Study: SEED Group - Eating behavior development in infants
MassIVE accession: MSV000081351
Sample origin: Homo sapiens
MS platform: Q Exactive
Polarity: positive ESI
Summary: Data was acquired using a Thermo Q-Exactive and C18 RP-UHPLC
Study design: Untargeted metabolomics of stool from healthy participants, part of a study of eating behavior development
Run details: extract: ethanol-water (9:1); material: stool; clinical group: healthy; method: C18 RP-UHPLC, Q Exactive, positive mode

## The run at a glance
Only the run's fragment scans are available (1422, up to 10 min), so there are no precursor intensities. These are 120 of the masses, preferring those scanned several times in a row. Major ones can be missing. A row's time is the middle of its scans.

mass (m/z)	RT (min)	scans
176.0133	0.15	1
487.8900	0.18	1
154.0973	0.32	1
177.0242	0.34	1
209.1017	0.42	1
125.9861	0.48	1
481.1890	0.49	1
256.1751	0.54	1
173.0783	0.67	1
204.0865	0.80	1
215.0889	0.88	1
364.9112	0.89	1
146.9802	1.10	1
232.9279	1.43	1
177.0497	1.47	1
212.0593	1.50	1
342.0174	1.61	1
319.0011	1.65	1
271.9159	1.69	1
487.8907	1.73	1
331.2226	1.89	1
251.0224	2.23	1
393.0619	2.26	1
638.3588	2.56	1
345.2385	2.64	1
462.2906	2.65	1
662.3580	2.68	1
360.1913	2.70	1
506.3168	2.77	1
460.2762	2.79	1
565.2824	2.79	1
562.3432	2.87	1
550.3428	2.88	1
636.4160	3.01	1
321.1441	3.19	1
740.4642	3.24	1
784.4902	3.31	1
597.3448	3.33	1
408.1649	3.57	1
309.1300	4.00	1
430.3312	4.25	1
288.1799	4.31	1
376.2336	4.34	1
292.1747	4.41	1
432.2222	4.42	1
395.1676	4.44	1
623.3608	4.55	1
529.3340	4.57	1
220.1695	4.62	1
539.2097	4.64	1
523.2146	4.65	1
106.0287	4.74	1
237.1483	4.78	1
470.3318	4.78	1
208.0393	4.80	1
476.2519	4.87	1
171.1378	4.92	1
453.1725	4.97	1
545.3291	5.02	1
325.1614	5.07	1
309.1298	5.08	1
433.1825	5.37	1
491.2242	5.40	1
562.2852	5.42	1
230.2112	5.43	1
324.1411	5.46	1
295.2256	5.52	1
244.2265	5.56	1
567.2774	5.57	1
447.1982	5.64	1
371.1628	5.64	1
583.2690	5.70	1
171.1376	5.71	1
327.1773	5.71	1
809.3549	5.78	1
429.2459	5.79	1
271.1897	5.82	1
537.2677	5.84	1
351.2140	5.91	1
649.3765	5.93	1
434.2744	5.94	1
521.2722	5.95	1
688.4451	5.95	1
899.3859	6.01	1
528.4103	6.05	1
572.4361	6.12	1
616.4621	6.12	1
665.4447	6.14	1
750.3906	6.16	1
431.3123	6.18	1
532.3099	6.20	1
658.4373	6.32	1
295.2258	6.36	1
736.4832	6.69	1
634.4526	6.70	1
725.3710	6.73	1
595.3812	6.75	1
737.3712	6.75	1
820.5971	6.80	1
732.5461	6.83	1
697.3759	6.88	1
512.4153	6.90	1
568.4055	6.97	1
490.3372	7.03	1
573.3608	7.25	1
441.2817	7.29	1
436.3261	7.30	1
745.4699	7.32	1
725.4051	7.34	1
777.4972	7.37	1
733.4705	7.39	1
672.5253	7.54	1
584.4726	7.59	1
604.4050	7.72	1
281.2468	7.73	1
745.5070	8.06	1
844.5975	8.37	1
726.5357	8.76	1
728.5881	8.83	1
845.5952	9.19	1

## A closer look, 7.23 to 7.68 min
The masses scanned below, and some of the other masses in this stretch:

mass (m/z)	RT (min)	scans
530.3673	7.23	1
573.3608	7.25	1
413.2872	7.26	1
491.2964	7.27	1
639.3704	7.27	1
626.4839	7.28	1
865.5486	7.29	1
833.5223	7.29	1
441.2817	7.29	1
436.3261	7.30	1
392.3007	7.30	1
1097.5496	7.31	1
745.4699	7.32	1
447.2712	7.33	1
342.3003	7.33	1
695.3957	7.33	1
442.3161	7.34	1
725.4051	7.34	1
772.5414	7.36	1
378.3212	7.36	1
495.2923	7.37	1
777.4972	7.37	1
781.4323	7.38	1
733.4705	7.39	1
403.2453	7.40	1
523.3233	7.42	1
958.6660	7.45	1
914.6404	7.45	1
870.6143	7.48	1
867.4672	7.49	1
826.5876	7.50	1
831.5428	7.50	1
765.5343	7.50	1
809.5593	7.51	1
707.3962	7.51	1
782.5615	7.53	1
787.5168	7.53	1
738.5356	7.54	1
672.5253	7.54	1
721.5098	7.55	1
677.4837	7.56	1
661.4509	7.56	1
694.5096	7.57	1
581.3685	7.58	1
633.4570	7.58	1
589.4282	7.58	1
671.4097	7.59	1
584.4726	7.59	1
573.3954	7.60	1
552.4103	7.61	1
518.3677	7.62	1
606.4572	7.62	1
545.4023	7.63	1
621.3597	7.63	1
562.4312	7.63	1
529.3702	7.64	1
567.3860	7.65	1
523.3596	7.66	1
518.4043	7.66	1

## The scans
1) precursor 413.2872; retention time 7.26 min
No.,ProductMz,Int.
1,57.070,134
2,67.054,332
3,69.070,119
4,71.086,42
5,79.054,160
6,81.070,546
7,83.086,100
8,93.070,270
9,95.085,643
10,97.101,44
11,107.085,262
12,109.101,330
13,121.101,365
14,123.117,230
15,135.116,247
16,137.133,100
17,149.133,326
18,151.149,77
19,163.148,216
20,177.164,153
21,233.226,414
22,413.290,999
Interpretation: Best ion formula, uncertain: C23H41O6+.
Chance of each structure for C23H40O6 [M+H]+: 0.22 2,4-diacetyloxyheptadec-16-enyl acetate, C=CCCCCCCCCCCCC(CC(COC(C)=O)OC(C)=O)OC(C)=O | 0.78 something else
Fragment ions: 57.070 C4H9+ | 67.054 C5H7+ | 69.070 C5H9+ | 71.086 C5H11+ | 79.054 C6H7+ | 81.070 C6H9+ | 83.086 C6H11+ | 93.070 C7H9+ | 95.085 C7H11+ | 97.101 C7H13+ | 107.085 C8H11+ | 109.101 C8H13+ | 121.101 C9H13+ | 123.117 C9H15+ | 135.116 C10H15+ | 137.133 C10H17+ | 149.133 C11H17+ | 151.149 C11H19+ | 163.148 C12H19+ | 177.164 C13H21+ | 233.226 C17H29+ | 413.290 precursor

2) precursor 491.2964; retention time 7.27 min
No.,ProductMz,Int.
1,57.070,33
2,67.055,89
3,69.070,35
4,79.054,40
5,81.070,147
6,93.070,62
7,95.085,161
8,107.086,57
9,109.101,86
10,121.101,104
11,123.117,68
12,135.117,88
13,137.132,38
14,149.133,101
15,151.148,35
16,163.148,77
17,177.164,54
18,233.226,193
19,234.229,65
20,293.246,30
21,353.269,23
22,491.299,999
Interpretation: Best ion formula, uncertain: C26H44NaO7+. Another ion of the same compound would help confirm this.
Fragment ions: 57.070 C4H9+ | 67.055 C5H7+ | 69.070 C5H9+ | 79.054 C6H7+ | 81.070 C6H9+ | 93.070 C7H9+ | 95.085 C7H11+ | 107.086 C8H11+ | 109.101 C8H13+ | 121.101 C9H13+ | 123.117 C9H15+ | 135.117 C10H15+ | 137.132 C10H17+ | 149.133 C11H17+ | 151.148 C11H19+ | 163.148 C12H19+ | 177.164 C13H21+ | 233.226 C17H29+ | 353.269 C21H37O4+ | 491.299 precursor

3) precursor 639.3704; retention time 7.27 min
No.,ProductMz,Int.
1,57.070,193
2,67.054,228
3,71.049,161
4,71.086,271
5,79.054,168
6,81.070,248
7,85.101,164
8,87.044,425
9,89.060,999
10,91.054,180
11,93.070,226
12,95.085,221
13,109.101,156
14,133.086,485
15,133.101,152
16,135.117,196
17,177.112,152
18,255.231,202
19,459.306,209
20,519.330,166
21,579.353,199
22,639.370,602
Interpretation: Formula candidates: C32H56NaO11+ 0.13. Mass differences fit C6H12O6 to 459.306. Small ions: 135.117 C10H15+, 109.101 C8H13+, 95.085 C7H11+, 93.070 C7H9+, 91.054 C7H7+, 89.060 C4H9O2+, 87.044 C4H7O2+, 85.101 C6H13+, 81.070 C6H9+, 79.054 C6H7+, 71.086 C5H11+, 67.054 C5H7+, 57.070 C4H9+.

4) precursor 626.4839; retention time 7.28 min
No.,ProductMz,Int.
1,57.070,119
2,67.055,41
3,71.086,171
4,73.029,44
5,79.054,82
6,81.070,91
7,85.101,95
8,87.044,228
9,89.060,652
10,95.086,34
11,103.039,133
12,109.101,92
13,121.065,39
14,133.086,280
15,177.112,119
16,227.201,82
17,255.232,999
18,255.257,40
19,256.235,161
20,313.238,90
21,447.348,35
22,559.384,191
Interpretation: Formula candidates: C32H68NO10+ 0.08. Small ions: 109.101 C8H13+, 103.039 C4H7O3+, 89.060 C4H9O2+, 87.044 C4H7O2+, 85.101 C6H13+, 81.070 C6H9+, 79.054 C6H7+, 71.086 C5H11+, 57.070 C4H9+.

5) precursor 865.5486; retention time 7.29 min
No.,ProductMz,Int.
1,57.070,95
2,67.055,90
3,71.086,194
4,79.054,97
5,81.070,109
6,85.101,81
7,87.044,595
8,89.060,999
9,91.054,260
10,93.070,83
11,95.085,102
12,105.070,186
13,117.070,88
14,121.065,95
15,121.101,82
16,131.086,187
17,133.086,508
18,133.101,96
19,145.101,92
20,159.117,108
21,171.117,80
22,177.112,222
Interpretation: Ion C42H82NaO16+, likely [M+Na]+ of C42H82O16; structure open. Another ion of the same compound would help confirm this.
Fragment ions: 57.070 C4H9+ | 67.055 C5H7+ | 71.086 C5H11+ | 79.054 C6H7+ | 81.070 C6H9+ | 85.101 C6H13+ | 87.044 C4H7O2+ | 89.060 C4H9O2+ | 91.054 C7H7+ | 93.070 C7H9+ | 95.085 C7H11+ | 105.070 C8H9+ | 117.070 C9H9+ | 121.065 C8H9O+ | 121.101 C9H13+ | 131.086 C10H11+ | 145.101 C11H13+ | 159.117 C12H15+ | 171.117 C13H15+ | 177.112 C8H17O4+

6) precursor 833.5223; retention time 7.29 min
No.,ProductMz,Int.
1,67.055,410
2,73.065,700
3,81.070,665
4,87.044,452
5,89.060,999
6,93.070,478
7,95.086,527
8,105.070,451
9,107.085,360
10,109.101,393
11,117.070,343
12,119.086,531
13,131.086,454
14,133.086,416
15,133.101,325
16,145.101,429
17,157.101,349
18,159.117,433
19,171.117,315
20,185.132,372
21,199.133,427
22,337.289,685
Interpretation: Ion C41H78NaO15+, likely [M+Na]+ of C41H78O15; structure open. Another ion of the same compound would help confirm this.
Fragment ions: 67.055 C5H7+ | 73.065 C4H9O+ | 81.070 C6H9+ | 87.044 C4H7O2+ | 89.060 C4H9O2+ | 93.070 C7H9+ | 95.086 C7H11+ | 105.070 C8H9+ | 107.085 C8H11+ | 109.101 C8H13+ | 117.070 C9H9+ | 119.086 C9H11+ | 131.086 C10H11+ | 145.101 C11H13+ | 157.101 C12H13+ | 159.117 C12H15+ | 171.117 C13H15+ | 185.132 C14H17+ | 199.133 C11H19O3+ | 337.289 C25H37+

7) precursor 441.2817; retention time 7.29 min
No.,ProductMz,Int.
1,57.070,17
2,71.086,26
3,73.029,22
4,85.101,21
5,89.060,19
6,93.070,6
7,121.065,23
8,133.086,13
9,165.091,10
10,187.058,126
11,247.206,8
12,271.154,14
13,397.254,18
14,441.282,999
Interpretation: Ion C22H42NaO7+, likely [M+Na]+ of C22H42O7; structure open.
Fragment ions: 57.070 C4H9+ | 71.086 C5H11+ | 73.029 C3H5O2+ | 85.101 C6H13+ | 89.060 C4H9O2+ | 93.070 C7H9+ | 121.065 C8H9O+ | 165.091 C10H13O2+ | 187.058 C6H12NaO5+ | 271.154 C14H23O5+ | 397.254 C20H38NaO6+ (C2H4O lost) | 441.282 precursor

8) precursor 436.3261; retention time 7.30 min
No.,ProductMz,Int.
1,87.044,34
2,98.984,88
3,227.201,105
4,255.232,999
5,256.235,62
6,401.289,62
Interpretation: Elutes with scan 7, and the two masses fit one molecule, C22H42O7, as [M+Na]+ there and [M+NH4]+ here. The ion is then C22H46NO7+.
Chance of each structure for C22H42O7 [M+NH4]+: 0.16 CCCCCCCCCCCCCC(=O)OCCOCCOCCOCC(=O)O (in silico) | 0.09 2-[2-[2-(2-acetyloxyethoxy)ethoxy]ethoxy]ethyl dodecanoate, CCCCCCCCCCCC(=O)OCCOCCOCCOCCOC(C)=O | 0.75 something else
Fragment ions: 227.201 C14H27O2+ | 255.232 C16H31O2+ | 401.289 C22H41O6+ (H2O + NH3 lost)

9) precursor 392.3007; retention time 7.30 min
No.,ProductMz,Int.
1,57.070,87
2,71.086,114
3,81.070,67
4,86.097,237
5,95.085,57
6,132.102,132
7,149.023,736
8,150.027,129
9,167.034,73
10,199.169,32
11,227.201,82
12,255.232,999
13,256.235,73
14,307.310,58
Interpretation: Best ion formula, uncertain: C20H42NO6+.
Fragment ions: 57.070 C4H9+ | 71.086 C5H11+ | 81.070 C6H9+ | 95.085 C7H11+ | 227.201 C14H27O2+ | 255.232 C16H31O2+

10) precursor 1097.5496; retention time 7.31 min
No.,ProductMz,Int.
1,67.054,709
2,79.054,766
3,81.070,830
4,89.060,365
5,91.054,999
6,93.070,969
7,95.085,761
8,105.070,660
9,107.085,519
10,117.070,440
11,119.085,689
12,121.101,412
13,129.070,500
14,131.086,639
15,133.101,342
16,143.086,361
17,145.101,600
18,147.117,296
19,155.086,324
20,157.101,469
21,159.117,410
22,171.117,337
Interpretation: Small ions: 171.117 C13H15+, 159.117 C12H15+, 157.101 C12H13+, 155.086 C12H11+, 147.117 C11H15+, 145.101 C11H13+, 143.086 C11H11+, 131.086 C10H11+, 129.070 C10H9+, 121.101 C9H13+, 119.085 C9H11+, 117.070 C9H9+, 107.085 C8H11+, 105.070 C8H9+, 95.085 C7H11+, 93.070 C7H9+, 91.054 C7H7+, 89.060 C4H9O2+, 81.070 C6H9+, 79.054 C6H7+, 67.054 C5H7+.

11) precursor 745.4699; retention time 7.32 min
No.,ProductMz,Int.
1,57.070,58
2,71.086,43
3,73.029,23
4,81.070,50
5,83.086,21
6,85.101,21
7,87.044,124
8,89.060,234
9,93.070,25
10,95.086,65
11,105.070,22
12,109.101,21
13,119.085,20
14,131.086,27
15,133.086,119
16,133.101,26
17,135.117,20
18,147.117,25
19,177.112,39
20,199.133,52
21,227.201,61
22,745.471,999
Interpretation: Ion C37H70NaO13+, likely [M+Na]+ of C37H70O13; structure open. Another ion of the same compound would help confirm this.
Fragment ions: 57.070 C4H9+ | 71.086 C5H11+ | 73.029 C3H5O2+ | 81.070 C6H9+ | 83.086 C6H11+ | 85.101 C6H13+ | 87.044 C4H7O2+ | 89.060 C4H9O2+ | 93.070 C7H9+ | 95.086 C7H11+ | 105.070 C8H9+ | 109.101 C8H13+ | 119.085 C9H11+ | 131.086 C10H11+ | 135.117 C10H15+ | 147.117 C11H15+ | 177.112 C8H17O4+ | 199.133 C11H19O3+ | 227.201 C14H27O2+ | 745.471 precursor

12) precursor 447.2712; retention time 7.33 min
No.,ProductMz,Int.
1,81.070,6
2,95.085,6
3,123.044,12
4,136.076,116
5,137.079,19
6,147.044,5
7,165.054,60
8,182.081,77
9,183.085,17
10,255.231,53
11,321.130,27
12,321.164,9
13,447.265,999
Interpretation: Small ions: 95.085 C7H11+, 81.070 C6H9+.

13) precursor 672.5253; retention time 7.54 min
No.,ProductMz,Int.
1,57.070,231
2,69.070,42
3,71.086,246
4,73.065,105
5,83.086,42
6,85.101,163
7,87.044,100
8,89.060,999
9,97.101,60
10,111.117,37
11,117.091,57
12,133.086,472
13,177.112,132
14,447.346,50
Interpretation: Tentatively CCCCCCCCCCCCCCOCCOCCOCCOCCOCCOCCOCCOCCOCCOCCO or a related isomer (C34H70O11, [M+NH4]+). Likely class: Organooxygen compounds.
Fragment ions: 57.070 C4H9+ | 69.070 C5H9+ | 71.086 C5H11+ | 73.065 C4H9O+ | 83.086 C6H11+ | 85.101 C6H13+ | 87.044 C4H7O2+ | 89.060 C4H9O2+ | 97.101 C7H13+ | 117.091 C6H13O2+ | 177.112 C8H17O4+

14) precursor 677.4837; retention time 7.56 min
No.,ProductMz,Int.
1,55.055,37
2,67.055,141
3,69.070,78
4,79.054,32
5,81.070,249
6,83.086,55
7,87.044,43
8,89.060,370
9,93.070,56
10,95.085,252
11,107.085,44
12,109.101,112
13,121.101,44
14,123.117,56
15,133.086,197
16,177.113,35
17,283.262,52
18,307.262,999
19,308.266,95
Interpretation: Comes out with scan 13, and the two masses fit one molecule, C34H70O11, as [M+NH4]+ there and [M+Na]+ here. Going by this scan only: Formula candidates: C36H69O11+ 0.36; C35H70N2O8P+ 0.09. Small ions: 123.117 C9H15+, 109.101 C8H13+, 95.085 C7H11+, 93.070 C7H9+, 89.060 C4H9O2+, 83.086 C6H11+, 81.070 C6H9+, 69.070 C5H9+, 67.055 C5H7+.

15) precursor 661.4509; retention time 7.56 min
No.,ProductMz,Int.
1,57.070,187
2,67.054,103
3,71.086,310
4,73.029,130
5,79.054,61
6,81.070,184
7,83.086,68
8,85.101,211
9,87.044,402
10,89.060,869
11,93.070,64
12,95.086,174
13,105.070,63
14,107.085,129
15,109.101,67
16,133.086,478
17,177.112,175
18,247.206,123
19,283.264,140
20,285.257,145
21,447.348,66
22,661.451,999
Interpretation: Ion C35H65O11+, likely [M+H]+ of C35H64O11; structure open. This scan alone may not settle the call.
Chance of each structure for C35H64O11 [M+H]+: 0.27 CCCCCCCCCc1ccc(OCCOCCOCCOCCOCCOCCOCCOCCOCCOCCO)cc1 | 0.03 CCCCCCCCCc1ccccc1OCCOCCOCCOCCOCCOCCOCCOCCOCCOCCO | 0.70 something else
Fragment ions: 57.070 C4H9+ | 67.054 C5H7+ | 71.086 C5H11+ | 73.029 C3H5O2+ | 79.054 C6H7+ | 81.070 C6H9+ | 83.086 C6H11+ | 85.101 C6H13+ | 87.044 C4H7O2+ | 89.060 C4H9O2+ | 93.070 C7H9+ | 95.086 C7H11+ | 105.070 C8H9+ | 107.085 C8H11+ | 109.101 C8H13+ | 177.112 C8H17O4+ | 247.206 C17H27O+ | 283.264 C18H35O2+ | 285.257 C21H33+ | 661.451 precursor

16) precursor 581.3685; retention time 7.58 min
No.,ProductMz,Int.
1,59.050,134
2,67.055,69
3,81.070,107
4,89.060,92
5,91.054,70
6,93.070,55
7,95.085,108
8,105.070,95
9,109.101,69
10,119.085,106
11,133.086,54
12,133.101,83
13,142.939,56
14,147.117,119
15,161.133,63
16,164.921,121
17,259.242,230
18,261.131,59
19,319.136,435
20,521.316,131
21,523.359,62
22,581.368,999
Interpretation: Small ions: 161.133 C12H17+, 147.117 C11H15+, 119.085 C9H11+, 109.101 C8H13+, 105.070 C8H9+, 95.085 C7H11+, 93.070 C7H9+, 91.054 C7H7+, 89.060 C4H9O2+, 81.070 C6H9+, 67.055 C5H7+, 59.050 C3H7O+.

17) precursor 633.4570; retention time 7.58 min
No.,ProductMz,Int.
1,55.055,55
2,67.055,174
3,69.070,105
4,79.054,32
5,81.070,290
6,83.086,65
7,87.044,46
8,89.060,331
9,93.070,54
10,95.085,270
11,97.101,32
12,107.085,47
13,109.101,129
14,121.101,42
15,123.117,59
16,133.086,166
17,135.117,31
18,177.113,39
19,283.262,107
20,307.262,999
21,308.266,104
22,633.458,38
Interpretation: Ion C32H66NaO10+, likely [M+Na]+ of C32H66O10; structure open. Likely class: Organooxygen compounds. Another ion of the same compound would help confirm this.
Fragment ions: 55.055 C4H7+ | 67.055 C5H7+ | 69.070 C5H9+ | 81.070 C6H9+ | 83.086 C6H11+ | 87.044 C4H7O2+ | 89.060 C4H9O2+ | 93.070 C7H9+ | 95.085 C7H11+ | 107.085 C8H11+ | 109.101 C8H13+ | 121.101 C9H13+ | 123.117 C9H15+ | 283.262 C18H35O2+ | 633.458 precursor

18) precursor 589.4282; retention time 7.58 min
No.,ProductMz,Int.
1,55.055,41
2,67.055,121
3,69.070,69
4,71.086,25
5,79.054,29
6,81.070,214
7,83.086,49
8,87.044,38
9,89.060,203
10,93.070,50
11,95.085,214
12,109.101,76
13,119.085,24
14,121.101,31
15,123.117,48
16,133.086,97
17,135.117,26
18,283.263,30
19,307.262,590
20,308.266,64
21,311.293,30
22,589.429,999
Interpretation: Formula candidates: C32H61O9+ 0.22. Small ions: 123.117 C9H15+, 121.101 C9H13+, 109.101 C8H13+, 95.085 C7H11+, 93.070 C7H9+, 89.060 C4H9O2+, 87.044 C4H7O2+, 83.086 C6H11+, 81.070 C6H9+, 69.070 C5H9+, 67.055 C5H7+, 55.055 C4H7+.

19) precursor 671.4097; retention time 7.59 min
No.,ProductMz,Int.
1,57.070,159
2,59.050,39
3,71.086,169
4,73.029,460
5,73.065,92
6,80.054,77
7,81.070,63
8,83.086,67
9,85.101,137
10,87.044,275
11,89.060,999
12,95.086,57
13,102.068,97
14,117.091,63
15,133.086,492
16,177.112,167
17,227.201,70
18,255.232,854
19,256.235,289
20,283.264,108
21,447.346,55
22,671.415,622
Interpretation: Best ion formula, uncertain: C35H55N6O7+. The call may need more than this one scan.
Chance of each structure for C35H54N6O7 [M+H]+: 0.13 CC(C)CC(NC(=O)C(Cc1ccccc1)NC(=O)C1CCCN1C(=O)C1CCCN1C(=O)C(NC(=O)C(N)C(C)C)C(C)C)C(=O)O | 0.87 something else
Fragment ions: 57.070 C4H9+ | 71.086 C5H11+ | 73.029 C3H5O2+ | 73.065 C4H9O+ | 81.070 C6H9+ | 83.086 C6H11+ | 85.101 C6H13+ | 87.044 C4H7O2+ | 95.086 C7H11+ | 117.091 C6H13O2+ | 227.201 C14H27O2+ | 255.232 C16H31O2+ | 283.264 C18H35O2+ | 671.415 precursor

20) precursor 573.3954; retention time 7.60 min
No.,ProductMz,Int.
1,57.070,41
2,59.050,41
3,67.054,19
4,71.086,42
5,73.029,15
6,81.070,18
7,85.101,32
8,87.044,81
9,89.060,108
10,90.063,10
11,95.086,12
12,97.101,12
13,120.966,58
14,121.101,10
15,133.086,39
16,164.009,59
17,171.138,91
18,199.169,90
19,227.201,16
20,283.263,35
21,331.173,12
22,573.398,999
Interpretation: Ion C29H58NaO9+, likely [M+Na]+ of C29H58O9; structure open. Another ion of the same compound would help confirm this.
Fragment ions: 57.070 C4H9+ | 59.050 C3H7O+ | 67.054 C5H7+ | 71.086 C5H11+ | 73.029 C3H5O2+ | 81.070 C6H9+ | 85.101 C6H13+ | 87.044 C4H7O2+ | 89.060 C4H9O2+ | 95.086 C7H11+ | 97.101 C7H13+ | 121.101 C9H13+ | 171.138 C10H19O2+ | 199.169 C12H23O2+ | 227.201 C14H27O2+ | 283.263 C18H35O2+ | 331.173 C14H28NaO7+ | 573.398 precursor

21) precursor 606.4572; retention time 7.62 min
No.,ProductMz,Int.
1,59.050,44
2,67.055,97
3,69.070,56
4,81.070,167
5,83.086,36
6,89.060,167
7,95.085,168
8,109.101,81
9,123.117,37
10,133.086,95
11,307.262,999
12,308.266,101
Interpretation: Ion C32H64NO9+, likely [M+NH4]+ of C32H60O9; structure open. Likely class: Fatty Acyls.
Chance of each structure for C32H60O9 [M+NH4]+: 0.18 CCCCCC=CCC=CCCCCCCCC(=O)OCCOCCOCCOCCOCCOCCOCCO (in silico) | 0.82 something else
Fragment ions: 59.050 C3H7O+ | 67.055 C5H7+ | 69.070 C5H9+ | 81.070 C6H9+ | 95.085 C7H11+ | 109.101 C8H13+ | 307.262 C20H35O2+

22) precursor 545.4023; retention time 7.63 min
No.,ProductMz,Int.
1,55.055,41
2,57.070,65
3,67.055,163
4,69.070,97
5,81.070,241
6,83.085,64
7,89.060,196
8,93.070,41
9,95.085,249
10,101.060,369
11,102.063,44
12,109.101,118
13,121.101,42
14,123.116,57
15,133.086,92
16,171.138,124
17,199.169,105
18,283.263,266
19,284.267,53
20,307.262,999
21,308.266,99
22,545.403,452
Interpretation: Ion C28H58NaO8+, likely [M+Na]+ of C28H58O8; structure open. Another ion of the same compound would help confirm this.
Fragment ions: 55.055 C4H7+ | 57.070 C4H9+ | 67.055 C5H7+ | 69.070 C5H9+ | 81.070 C6H9+ | 83.085 C6H11+ | 93.070 C7H9+ | 95.085 C7H11+ | 101.060 C5H9O2+ | 109.101 C8H13+ | 121.101 C9H13+ | 123.116 C9H15+ | 171.138 C10H19O2+ | 199.169 C12H23O2+ | 283.263 C18H35O2+ | 307.262 C18H36NaO2+ | 545.403 precursor

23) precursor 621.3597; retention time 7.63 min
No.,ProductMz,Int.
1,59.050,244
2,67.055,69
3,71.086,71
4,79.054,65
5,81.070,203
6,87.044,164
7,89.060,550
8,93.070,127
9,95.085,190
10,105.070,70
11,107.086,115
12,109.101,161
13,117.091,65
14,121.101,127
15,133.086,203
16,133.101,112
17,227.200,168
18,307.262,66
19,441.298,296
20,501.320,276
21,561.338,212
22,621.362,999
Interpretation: Mass differences fit C2H4O2 to 561.338, C6H12O6 to 441.298. Small ions: 121.101 C9H13+, 109.101 C8H13+, 107.086 C8H11+, 105.070 C8H9+, 95.085 C7H11+, 93.070 C7H9+, 89.060 C4H9O2+, 87.044 C4H7O2+, 81.070 C6H9+, 79.054 C6H7+, 71.086 C5H11+, 67.055 C5H7+, 59.050 C3H7O+.

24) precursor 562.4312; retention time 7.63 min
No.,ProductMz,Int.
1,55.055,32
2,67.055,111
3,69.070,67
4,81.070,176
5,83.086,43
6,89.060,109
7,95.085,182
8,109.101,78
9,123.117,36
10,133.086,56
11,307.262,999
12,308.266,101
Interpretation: Tentatively CCCCCC=CCC=CCCCCCCCC(=O)OCCOCCOCCOCCOCCOCCO or a related isomer (C30H56O8, [M+NH4]+). Likely class: Fatty Acyls.
Fragment ions: 67.055 C5H7+ | 69.070 C5H9+ | 81.070 C6H9+ | 83.086 C6H11+ | 95.085 C7H11+ | 109.101 C8H13+ | 307.262 C20H35O2+

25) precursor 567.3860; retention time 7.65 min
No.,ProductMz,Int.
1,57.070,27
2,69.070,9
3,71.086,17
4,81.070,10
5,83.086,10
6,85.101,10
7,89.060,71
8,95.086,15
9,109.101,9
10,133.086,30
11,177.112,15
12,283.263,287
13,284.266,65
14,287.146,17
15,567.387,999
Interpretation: Elutes with scan 24, and the two masses fit one molecule, C30H56O8, as [M+NH4]+ there and [M+Na]+ here. Tentatively CCCCCC=CCC=CCCCCCCCC(=O)OCCOCCOCCOCCOCCOCCO or a related isomer (C30H56O8, [M+Na]+). Likely class: Fatty Acyls. Another ion of the same compound would help confirm this.
Fragment ions: 57.070 C4H9+ | 71.086 C5H11+ | 95.086 C7H11+ | 283.263 C18H35O2+ | 287.146 C12H24NaO6+ | 567.387 precursor

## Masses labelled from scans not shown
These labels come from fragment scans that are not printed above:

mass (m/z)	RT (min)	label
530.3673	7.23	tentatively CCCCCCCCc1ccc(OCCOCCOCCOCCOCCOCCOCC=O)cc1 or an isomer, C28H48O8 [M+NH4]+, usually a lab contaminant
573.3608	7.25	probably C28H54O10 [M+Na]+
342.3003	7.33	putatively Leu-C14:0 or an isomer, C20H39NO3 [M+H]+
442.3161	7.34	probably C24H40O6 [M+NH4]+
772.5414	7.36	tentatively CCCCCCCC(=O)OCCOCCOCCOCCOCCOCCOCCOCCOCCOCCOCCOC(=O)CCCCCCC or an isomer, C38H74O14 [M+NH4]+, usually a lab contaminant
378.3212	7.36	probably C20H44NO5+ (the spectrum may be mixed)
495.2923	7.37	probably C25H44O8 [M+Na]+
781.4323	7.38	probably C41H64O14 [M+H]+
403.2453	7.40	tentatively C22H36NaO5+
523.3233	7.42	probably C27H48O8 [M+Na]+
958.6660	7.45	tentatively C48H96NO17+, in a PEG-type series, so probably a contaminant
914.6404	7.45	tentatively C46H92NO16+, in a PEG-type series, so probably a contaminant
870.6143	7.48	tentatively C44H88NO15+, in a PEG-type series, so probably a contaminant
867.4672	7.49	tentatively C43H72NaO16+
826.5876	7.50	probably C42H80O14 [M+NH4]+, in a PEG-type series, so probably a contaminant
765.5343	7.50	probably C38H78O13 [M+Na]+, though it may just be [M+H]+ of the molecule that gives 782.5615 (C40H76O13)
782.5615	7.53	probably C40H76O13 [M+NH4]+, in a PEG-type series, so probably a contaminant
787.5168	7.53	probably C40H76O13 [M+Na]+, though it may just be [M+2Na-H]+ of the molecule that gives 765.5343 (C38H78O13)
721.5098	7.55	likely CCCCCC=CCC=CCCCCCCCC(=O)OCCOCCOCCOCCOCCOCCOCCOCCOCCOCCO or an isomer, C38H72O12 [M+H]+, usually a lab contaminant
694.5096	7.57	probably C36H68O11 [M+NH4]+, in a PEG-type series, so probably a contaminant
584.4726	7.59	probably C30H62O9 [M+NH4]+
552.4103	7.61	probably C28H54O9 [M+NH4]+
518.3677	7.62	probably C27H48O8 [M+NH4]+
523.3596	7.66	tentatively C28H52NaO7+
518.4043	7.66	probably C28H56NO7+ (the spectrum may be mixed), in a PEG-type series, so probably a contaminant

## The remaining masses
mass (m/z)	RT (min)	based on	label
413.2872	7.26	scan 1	tentatively C23H41O6+
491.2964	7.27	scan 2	tentatively C26H44NaO7+
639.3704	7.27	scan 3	unlabelled
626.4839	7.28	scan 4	unlabelled
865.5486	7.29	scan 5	probably C42H82O16 [M+Na]+
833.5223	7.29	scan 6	probably C41H78O15 [M+Na]+
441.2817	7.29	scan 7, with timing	probably [M+Na]+ of the molecule that gives 436.3261 (C22H42O7)
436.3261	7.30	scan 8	probably C22H42O7 [M+NH4]+
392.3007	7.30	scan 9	tentatively C20H42NO6+
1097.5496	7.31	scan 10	unlabelled
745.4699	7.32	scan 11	probably C37H70O13 [M+Na]+
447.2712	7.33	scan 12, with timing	probably [M+Na]+ of the molecule that gives 442.3161 (C24H40O6)
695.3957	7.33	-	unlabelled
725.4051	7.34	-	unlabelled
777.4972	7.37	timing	probably [M+Na]+ of the molecule that gives 772.5414 (C38H74O14), usually a lab contaminant
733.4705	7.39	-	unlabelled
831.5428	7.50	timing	probably [M+Na]+ of the molecule that gives 826.5876 (C42H80O14), in a PEG-type series, so probably a contaminant
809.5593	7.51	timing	probably [M+H]+ of the molecule that gives 826.5876 (C42H80O14), in a PEG-type series, so probably a contaminant
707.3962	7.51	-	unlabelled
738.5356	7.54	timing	probably [M+NH4]+ of the molecule that gives 721.5098 (C38H72O12), usually a lab contaminant
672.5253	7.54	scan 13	tentatively CCCCCCCCCCCCCCOCCOCCOCCOCCOCCOCCOCCOCCOCCOCCO or an isomer, C34H70O11 [M+NH4]+, usually a lab contaminant
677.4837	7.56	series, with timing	probably [M+Na]+ of the molecule that gives 672.5253 (C34H70O11), usually a lab contaminant
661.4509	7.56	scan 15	probably C35H64O11 [M+H]+
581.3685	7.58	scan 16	unlabelled
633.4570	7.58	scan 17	probably C32H66O10 [M+Na]+, in a PEG-type series, so probably a contaminant
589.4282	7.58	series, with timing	probably [M+H]+ of the molecule that gives 606.4572 (C32H60O9), in a PEG-type series, so probably a contaminant
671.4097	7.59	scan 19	tentatively C35H55N6O7+
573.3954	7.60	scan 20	probably C29H58O9 [M+Na]+
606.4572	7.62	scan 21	probably C32H60O9 [M+NH4]+, in a PEG-type series, so probably a contaminant
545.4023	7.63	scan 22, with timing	probably C28H58O8 [M+Na]+, though it may just be [M+H]+ of the molecule that gives 562.4312 (tentatively CCCCCC=CCC=CCCCCCCCC(=O)OCCOCCOCCOCCOCCOCCO or an isomer), usually a lab contaminant
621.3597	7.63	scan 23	unlabelled
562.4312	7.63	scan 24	tentatively CCCCCC=CCC=CCCCCCCCC(=O)OCCOCCOCCOCCOCCOCCO or an isomer, C30H56O8 [M+NH4]+, usually a lab contaminant
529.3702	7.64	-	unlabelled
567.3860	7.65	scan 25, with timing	probably [M+Na]+ of the molecule that gives 562.4312 (tentatively CCCCCC=CCC=CCCCCCCCC(=O)OCCOCCOCCOCCOCCOCCO or an isomer), usually a lab contaminant

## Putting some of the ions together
- At 7.30 min, 2 masses probably come from one molecule, C22H42O7: 436.3261 [M+NH4]+ and 441.2817 [M+Na]+.
- At 7.34 min, 2 masses probably come from one molecule, C24H40O6: 442.3161 [M+NH4]+ and 447.2712 [M+Na]+.
- At 7.36 min, 2 masses probably come from one molecule, tentatively CCCCCCCC(=O)OCCOCCOCCOCCOCCOCCOCCOCCOCCOCCOCCOC(=O)CCCCCCC or an isomer (C38H74O14), usually a lab contaminant: 772.5414 [M+NH4]+ and 777.4972 [M+Na]+.
- At 7.50 min, 3 masses probably come from one molecule, C42H80O14, in a PEG-type series, so probably a contaminant: 826.5876 [M+NH4]+, 809.5593 [M+H]+ and 831.5428 [M+Na]+.
- At 7.54 min, 2 masses probably come from one molecule, tentatively CCCCCCCCCCCCCCOCCOCCOCCOCCOCCOCCOCCOCCOCCOCCO or an isomer (C34H70O11), usually a lab contaminant: 672.5253 [M+NH4]+ and 677.4837 [M+Na]+.
- At 7.55 min, 2 masses probably come from one molecule, likely CCCCCC=CCC=CCCCCCCCC(=O)OCCOCCOCCOCCOCCOCCOCCOCCOCCOCCO or an isomer (C38H72O12), usually a lab contaminant: 721.5098 [M+H]+ and 738.5356 [M+NH4]+.
- At 7.62 min, 2 masses probably come from one molecule, C32H60O9, in a PEG-type series, so probably a contaminant: 606.4572 [M+NH4]+ and 589.4282 [M+H]+.
- At 7.63 min, 2 masses probably come from one molecule, tentatively CCCCCC=CCC=CCCCCCCCC(=O)OCCOCCOCCOCCOCCOCCO or an isomer (C30H56O8), usually a lab contaminant: 562.4312 [M+NH4]+ and 567.3860 [M+Na]+.